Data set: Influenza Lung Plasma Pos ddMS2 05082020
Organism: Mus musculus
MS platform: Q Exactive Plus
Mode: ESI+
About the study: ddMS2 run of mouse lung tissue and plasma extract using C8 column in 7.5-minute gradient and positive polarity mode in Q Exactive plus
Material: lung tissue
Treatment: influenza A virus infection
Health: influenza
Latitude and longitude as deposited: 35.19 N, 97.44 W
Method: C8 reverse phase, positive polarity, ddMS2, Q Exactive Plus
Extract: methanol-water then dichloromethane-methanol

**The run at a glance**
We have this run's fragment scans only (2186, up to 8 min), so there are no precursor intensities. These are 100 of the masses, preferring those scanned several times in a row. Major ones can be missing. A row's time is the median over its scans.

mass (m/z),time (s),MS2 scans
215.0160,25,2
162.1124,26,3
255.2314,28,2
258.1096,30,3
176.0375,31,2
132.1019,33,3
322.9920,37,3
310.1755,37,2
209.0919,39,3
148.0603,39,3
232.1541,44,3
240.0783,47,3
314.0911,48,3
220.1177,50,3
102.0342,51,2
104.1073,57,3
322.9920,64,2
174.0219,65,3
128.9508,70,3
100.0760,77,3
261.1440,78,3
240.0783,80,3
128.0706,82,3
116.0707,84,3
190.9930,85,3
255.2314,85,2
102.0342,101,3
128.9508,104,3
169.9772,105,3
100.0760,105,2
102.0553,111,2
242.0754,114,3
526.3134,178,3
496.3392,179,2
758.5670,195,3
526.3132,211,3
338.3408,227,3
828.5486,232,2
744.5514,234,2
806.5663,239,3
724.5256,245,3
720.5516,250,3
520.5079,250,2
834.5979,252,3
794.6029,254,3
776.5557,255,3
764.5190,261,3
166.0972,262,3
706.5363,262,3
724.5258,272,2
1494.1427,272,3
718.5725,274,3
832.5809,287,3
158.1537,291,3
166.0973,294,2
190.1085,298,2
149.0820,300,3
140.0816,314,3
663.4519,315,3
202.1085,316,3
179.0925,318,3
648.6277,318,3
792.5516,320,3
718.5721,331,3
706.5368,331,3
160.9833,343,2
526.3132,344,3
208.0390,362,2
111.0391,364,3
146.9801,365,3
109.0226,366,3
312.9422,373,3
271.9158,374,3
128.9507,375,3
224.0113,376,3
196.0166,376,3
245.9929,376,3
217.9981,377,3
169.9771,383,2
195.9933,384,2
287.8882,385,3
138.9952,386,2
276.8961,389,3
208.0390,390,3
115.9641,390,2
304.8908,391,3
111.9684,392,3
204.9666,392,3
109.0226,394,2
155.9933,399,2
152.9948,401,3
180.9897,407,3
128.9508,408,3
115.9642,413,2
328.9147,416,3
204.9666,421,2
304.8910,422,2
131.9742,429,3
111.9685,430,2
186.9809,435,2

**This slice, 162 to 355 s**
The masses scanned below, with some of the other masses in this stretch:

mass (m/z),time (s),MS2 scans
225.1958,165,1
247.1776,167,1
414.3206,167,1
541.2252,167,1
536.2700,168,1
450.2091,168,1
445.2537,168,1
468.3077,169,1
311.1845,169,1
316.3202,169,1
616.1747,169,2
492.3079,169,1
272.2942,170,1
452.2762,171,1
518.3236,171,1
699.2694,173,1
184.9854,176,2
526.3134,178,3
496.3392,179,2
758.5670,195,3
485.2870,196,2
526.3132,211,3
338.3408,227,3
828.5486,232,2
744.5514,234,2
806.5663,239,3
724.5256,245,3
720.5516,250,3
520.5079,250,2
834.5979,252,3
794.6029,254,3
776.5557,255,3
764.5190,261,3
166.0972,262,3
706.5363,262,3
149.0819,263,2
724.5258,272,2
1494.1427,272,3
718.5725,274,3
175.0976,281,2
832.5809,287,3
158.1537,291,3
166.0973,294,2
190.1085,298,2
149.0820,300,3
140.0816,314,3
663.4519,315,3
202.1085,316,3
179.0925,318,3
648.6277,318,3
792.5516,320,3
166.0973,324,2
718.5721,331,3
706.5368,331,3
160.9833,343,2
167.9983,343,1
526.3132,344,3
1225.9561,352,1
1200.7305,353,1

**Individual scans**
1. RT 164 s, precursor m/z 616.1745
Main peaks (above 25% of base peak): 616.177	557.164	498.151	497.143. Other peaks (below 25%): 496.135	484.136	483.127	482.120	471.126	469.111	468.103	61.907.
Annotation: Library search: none. Tentative formulas, best first: C40H26NO6+, score 0.10.

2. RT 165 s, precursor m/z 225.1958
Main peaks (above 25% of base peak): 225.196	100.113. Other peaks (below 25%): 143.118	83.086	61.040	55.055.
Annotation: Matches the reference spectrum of Dicyclohexylurea. Formula C13H24N2O, ion [M+H]+, structure C1(NC(=O)NC2CCCCC2)CCCCC1.
Assigned peaks: 55.055 C4H7+ (C9H18N2O lost) | 83.086 C6H11+ (*C1CCCCC1) | 100.113 C6H14N+ (*NC1CCCCC1) | 143.118 C7H15N2O+ (*NC(=O)NC1CCCCC1) | 225.196 C13H25N2O+ (precursor)

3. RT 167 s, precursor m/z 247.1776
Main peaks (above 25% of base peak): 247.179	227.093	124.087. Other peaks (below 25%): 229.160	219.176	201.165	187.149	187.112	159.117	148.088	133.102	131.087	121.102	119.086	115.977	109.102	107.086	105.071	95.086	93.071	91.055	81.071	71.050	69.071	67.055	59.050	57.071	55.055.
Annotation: Elutes with scan 2, and the two masses fit one molecule, C13H24N2O, as [M+H]+ there and [M+Na]+ here. [M+Na]+ of C13H24N2O, probably Dicyclohexylurea, O=C(NC1CCCCC1)NC1CCCCC1. This ion alone may not settle the call. (p = 0.85).
Assigned peaks: 57.071 C4H9+ (C9H15N2NaO lost) | 59.050 C3H7O+ (C10H17N2Na lost) | 81.071 C6H9+ (C7H15N2NaO lost) | 93.071 C7H9+ (C6H15N2NaO lost) | 105.071 C8H9+ | 119.086 C9H11+ | 121.102 C9H13+ (C4H11N2NaO lost) | 159.117 C12H15+ | 247.179 C13H24N2NaO+ (precursor)

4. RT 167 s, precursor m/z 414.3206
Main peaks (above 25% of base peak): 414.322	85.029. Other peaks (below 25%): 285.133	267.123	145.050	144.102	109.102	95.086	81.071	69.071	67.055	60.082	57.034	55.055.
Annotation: Fragments are those of a acylcarnitine. Mass fits CAR 16:1;O, C23H43NO5, as [M+H]+.
Assigned peaks: 60.082 C3H10N+ | 81.071 C6H9+ | 85.029 C4H5O2+ | 95.086 C7H11+ | 144.102 C7H14NO2+ | 414.322 C23H44NO5+ (precursor)

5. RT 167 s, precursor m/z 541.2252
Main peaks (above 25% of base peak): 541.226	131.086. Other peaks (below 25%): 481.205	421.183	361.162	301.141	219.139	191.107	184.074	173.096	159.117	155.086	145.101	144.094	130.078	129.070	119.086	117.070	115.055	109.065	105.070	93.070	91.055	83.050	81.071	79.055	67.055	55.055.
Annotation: Likely formula C24H38O12 ([M+Na]+, ion C24H38NaO12+). (p = 0.73).
Candidates for C24H38O12 [M+Na]+, with the chance of each: 0.13 (3,5,7,9,11-pentaacetyloxy-10-methylundecyl) acetate, CC(=O)OCCC(CC(CC(CC(OC(C)=O)C(C)COC(C)=O)OC(C)=O)OC(C)=O)OC(C)=O | 0.09 CC(=O)OCCC(CC(CC(CC(CC(C)OC(C)=O)OC(C)=O)OC(C)=O)OC(C)=O)OC(C)=O (in silico) | 0.78 not listed
Assigned peaks: 55.055 C4H7+ | 67.055 C5H7+ | 79.055 C6H7+ | 81.071 C6H9+ | 83.050 C5H7O+ | 91.055 C7H7+ | 93.070 C7H9+ | 105.070 C8H9+ | 109.065 C7H9O+ | 115.055 C9H7+ | 117.070 C9H9+ | 119.086 C9H11+ | 129.070 C10H9+ | 131.086 C10H11+ | 145.101 C11H13+ | 155.086 C12H11+ | 159.117 C12H15+ | 173.096 C12H13O+ | 191.107 C12H15O2+ | 219.139 C14H19O2+ | 301.141 C16H22NaO4+ | 481.205 C22H34NaO10+ (C2H4O2 lost) | 541.226 C24H38NaO12+ (precursor)

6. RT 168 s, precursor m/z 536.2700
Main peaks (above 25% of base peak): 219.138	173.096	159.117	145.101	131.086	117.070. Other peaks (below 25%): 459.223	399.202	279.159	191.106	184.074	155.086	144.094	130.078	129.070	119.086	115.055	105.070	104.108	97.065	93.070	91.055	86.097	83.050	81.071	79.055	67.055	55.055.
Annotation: Comes out with scan 5, and the two masses fit one molecule, C24H38O12, as [M+Na]+ there and [M+NH4]+ here. The ion is then C24H42NO12+.
Assigned peaks: 67.055 C5H7+ | 79.055 C6H7+ | 81.071 C6H9+ | 91.055 C7H7+ | 93.070 C7H9+ | 105.070 C8H9+ | 117.070 C9H9+ | 119.086 C9H11+ | 129.070 C10H9+ | 131.086 C10H11+ | 145.101 C11H13+ | 155.086 C12H11+ | 159.117 C12H15+ | 173.096 C12H13O+ | 219.138 C14H19O2+ | 459.223 C22H35O10+ (C2H7NO2 lost)

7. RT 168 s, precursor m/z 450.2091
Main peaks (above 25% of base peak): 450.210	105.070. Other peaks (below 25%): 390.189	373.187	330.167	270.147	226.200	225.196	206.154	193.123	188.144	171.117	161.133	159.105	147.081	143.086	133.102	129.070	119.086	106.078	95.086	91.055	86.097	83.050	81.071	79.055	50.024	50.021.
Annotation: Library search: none. Tentative formulas, best first: C21H33NNaO8+, score 0.22. Low-mass fragments fit 161.133 C12H17+, 143.086 C11H11+, 133.102 C10H13+, 119.086 C9H11+, 105.070 C8H9+, 91.055 C7H7+, 83.050 C5H7O+, 79.055 C6H7+.

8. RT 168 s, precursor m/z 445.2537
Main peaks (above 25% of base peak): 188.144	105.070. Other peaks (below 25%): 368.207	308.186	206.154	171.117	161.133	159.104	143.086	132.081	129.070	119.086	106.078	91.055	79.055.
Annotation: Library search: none. Tentative formulas, best first: C21H37N2O8+, score 0.44. Low-mass fragments fit 161.133 C12H17+, 143.086 C11H11+, 119.086 C9H11+, 105.070 C8H9+, 91.055 C7H7+.

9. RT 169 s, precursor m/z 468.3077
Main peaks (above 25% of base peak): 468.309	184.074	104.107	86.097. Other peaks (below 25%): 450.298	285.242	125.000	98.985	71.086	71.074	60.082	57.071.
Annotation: [M+H]+ of LPC 14:0, C22H46NO7P (rule-based lipid annotation).
Assigned peaks: 60.082 C3H10N+ | 86.097 C5H12N+ | 104.107 C5H14NO+ | 125.000 C2H6O4P+ | 184.074 C5H15NO4P+ | 450.298 C22H45NO6P+ (H2O lost) | 468.309 C22H47NO7P+ (precursor)

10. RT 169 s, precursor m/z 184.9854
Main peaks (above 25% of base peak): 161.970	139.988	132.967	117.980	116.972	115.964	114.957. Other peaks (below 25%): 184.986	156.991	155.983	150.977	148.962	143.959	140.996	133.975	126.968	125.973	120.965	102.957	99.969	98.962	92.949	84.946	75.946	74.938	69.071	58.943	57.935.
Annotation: Likely inorganic or metal-containing ion. (p = 0.80)

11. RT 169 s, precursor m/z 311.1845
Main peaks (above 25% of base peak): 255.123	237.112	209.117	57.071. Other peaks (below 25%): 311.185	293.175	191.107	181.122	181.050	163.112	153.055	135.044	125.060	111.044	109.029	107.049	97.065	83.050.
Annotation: Ion formula C17H27O5+; adduct and structure open. (p = 0.99).
Assigned peaks: 57.071 C4H9+ | 83.050 C5H7O+ | 109.029 C6H5O2+ | 111.044 C6H7O2+ | 125.060 C7H9O2+ (C10H18O3 lost) | 153.055 C8H9O3+ (C9H18O2 lost) | 181.050 C9H9O4+ (C8H18O lost) | 181.122 C11H17O2+ (C6H10O3 lost) | 191.107 C12H15O2+ (C5H12O3 lost) | 209.117 C12H17O3+ (C5H10O2 lost) | 237.112 C13H17O4+ (C4H10O lost) | 255.123 C13H19O5+ (C4H8 lost) | 293.175 C17H25O4+ (H2O lost) | 311.185 C17H27O5+ (precursor)

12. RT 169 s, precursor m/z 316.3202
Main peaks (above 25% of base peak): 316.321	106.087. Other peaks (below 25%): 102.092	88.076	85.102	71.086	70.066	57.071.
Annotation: Ion formula C19H42NO2+; adduct and structure open. (p = 1.00).
Assigned peaks: 57.071 C4H9+ | 71.086 C5H11+ | 85.102 C6H13+ | 316.321 C19H42NO2+ (precursor)

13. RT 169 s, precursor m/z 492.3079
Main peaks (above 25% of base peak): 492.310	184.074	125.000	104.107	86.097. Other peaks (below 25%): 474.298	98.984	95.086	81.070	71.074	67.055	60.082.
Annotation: Fragments are those of a lysophosphatidylcholine. Mass fits LPC 16:2, C24H46NO7P, as [M+H]+.
Assigned peaks: 60.082 C3H10N+ | 86.097 C5H12N+ | 104.107 C5H14NO+ | 125.000 C2H6O4P+ | 184.074 C5H15NO4P+ | 474.298 C24H45NO6P+ (H2O lost) | 492.310 C24H47NO7P+ (precursor)

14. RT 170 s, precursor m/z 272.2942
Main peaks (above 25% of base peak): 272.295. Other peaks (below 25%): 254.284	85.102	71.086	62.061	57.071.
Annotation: Ion formula C17H38NO+; adduct and structure open. (p = 1.00).
Assigned peaks: 57.071 C4H9+ | 62.061 C2H8NO+ | 71.086 C5H11+ | 85.102 C6H13+ (C11H25NO lost) | 272.295 C17H38NO+ (precursor)

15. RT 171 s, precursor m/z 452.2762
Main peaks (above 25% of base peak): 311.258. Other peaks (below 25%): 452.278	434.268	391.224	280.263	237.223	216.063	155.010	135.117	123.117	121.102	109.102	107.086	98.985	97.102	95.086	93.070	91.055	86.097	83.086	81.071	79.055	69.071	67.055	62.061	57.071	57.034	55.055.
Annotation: Comes out with scan 4, and together they fit one molecule, C23H43NO5, as [M+H]+ there and [M+K]+ here. From this scan alone: [M+H]+ of LPE 16:1, C21H42NO7P (rule-based lipid annotation).
Assigned peaks: 55.055 C4H7+ | 57.034 C3H5O+ | 62.061 C2H8NO+ | 67.055 C5H7+ | 69.071 C5H9+ | 81.071 C6H9+ | 83.086 C6H11+ | 93.070 C7H9+ | 95.086 C7H11+ | 97.102 C7H13+ | 98.985 H4O4P+ | 121.102 C9H13+ | 155.010 C3H8O5P+ | 237.223 C16H29O+ | 280.263 C18H34NO+ (C3H9O6P lost) | 311.258 C19H35O3+ (C2H8NO4P lost) | 391.224 C19H36O6P+ (C2H7NO lost) | 434.268 C21H41NO6P+ (H2O lost) | 452.278 C21H43NO7P+ (precursor)

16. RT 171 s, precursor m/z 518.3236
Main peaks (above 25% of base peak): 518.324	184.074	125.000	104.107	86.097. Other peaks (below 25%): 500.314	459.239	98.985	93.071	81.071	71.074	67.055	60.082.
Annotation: Lipid: LPC 18:3 (C26H48NO7P, [M+H]+). Double-bond position and branching are not determined.
Assigned peaks: 60.082 C3H10N+ | 86.097 C5H12N+ | 104.107 C5H14NO+ | 125.000 C2H6O4P+ | 184.074 C5H15NO4P+ | 500.314 C26H47NO6P+ (H2O lost) | 518.324 C26H49NO7P+ (precursor)

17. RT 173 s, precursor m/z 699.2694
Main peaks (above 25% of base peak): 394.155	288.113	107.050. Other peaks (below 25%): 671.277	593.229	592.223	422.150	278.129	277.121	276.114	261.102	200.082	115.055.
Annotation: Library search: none. No formula scored well. Precursor loses CO to 671.277. Low-mass fragments fit 107.050 C7H7O+.

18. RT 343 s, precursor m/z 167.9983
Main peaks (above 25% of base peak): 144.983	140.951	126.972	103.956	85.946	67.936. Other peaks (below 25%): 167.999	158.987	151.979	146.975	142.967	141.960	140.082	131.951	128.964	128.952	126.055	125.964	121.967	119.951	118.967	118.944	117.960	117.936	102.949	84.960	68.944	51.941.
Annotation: Likely inorganic or metal-containing ion. (p = 0.80)

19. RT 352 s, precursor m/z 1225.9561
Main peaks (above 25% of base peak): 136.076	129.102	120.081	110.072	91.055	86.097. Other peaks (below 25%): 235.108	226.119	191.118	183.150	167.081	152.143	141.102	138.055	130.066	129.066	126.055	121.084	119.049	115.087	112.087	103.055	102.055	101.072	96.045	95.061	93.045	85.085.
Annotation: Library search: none. No formula scored well. Low-mass fragments fit 138.055 C7H8NO2+, 136.076 C8H10NO+, 120.081 C8H10N+, 115.087 C5H11N2O+, 112.087 C5H10N3+, 110.072 C5H8N3+, 103.055 C8H7+, 102.055 C4H8NO2+, 101.072 C4H9N2O+, 96.045 C5H6NO+, 93.045 C5H5N2+, 91.055 C7H7+, 86.097 C5H12N+. Commonly read as 136.076 (tyrosine immonium), 120.081 (phenylalanine immonium), 110.072 (histidine immonium), though other structures fit.

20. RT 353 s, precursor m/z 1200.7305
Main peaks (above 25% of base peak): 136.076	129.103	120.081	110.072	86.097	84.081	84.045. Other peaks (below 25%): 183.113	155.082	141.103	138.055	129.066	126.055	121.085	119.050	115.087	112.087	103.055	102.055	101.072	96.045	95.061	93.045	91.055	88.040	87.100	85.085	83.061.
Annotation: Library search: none. No formula scored well. Low-mass fragments fit 120.081 C8H10N+, 115.087 C5H11N2O+, 112.087 C5H10N3+, 110.072 C5H8N3+, 103.055 C8H7+, 102.055 C4H8NO2+, 101.072 C4H9N2O+, 95.061 C5H7N2+, 93.045 C5H5N2+, 91.055 C7H7+, 86.097 C5H12N+, 84.081 C5H10N+, 84.045 C4H6NO+, 83.061 C4H7N2+. Commonly read as 120.081 (phenylalanine immonium), 110.072 (histidine immonium), 91.055 (benzyl or tropylium), though other structures fit.

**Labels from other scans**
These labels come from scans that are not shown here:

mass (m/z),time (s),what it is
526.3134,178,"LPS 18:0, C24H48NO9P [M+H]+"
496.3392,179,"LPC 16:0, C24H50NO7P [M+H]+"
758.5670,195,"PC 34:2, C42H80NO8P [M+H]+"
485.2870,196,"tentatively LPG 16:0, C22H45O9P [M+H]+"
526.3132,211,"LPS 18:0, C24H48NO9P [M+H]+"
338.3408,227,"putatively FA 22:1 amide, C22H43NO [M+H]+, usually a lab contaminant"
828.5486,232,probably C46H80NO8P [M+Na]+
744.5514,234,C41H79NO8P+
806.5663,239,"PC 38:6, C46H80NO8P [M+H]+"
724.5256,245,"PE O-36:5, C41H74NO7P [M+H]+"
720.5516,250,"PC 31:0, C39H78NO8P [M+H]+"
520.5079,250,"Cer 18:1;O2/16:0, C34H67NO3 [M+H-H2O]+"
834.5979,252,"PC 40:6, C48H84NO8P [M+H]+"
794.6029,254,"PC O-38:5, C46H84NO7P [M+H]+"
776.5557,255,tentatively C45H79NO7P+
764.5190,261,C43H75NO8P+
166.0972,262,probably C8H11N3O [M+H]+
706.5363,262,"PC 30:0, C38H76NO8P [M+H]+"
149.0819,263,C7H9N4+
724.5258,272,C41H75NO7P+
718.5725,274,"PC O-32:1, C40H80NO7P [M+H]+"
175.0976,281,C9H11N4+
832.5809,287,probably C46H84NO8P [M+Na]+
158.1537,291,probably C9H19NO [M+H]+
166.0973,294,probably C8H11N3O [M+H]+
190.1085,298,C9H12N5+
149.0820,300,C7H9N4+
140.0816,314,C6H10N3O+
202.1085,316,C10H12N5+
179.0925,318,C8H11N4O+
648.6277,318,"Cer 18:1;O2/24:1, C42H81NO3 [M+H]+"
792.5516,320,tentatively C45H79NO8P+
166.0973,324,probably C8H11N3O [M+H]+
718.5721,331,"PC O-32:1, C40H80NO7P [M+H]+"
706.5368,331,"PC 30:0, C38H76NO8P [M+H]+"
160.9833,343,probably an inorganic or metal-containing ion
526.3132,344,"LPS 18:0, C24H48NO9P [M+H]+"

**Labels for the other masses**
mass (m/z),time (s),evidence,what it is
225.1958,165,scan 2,"putatively Dicyclohexylurea, C13H24N2O [M+H]+, usually a lab contaminant"
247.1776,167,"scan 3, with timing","probably [M+Na]+ of the molecule that gives 225.1958 (putatively Dicyclohexylurea), usually a lab contaminant"
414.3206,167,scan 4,"CAR 16:1;O, C23H43NO5 [M+H]+"
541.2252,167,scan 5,probably C24H38O12 [M+Na]+
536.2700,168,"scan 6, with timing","probably C24H38O12 [M+NH4]+, though it may just be [M+2Na-H]+ of the molecule that gives 492.3079 (LPC 16:2)"
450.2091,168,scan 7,no label
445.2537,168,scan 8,no label
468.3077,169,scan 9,"LPC 14:0, C22H46NO7P [M+H]+"
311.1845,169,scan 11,C17H27O5+
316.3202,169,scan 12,C19H42NO2+
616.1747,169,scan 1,no label
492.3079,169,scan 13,"LPC 16:2, C24H46NO7P [M+H]+"
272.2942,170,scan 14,C17H38NO+
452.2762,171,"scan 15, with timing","LPE 16:1, C21H42NO7P [M+H]+, though it may just be [M+K]+ of the molecule that gives 414.3206 (CAR 16:1;O)"
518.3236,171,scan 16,"LPC 18:3, C26H48NO7P [M+H]+"
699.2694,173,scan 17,no label
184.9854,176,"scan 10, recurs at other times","probably an inorganic or metal-containing ion (perhaps background, or a peak's tail)"
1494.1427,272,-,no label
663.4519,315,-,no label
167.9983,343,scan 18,probably an inorganic or metal-containing ion
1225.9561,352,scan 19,no label
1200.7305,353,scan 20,no label

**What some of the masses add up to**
- At 165 s, 2 masses probably come from one molecule, putatively Dicyclohexylurea (C13H24N2O), usually a lab contaminant: 225.1958 [M+H]+ and 247.1776 [M+Na]+.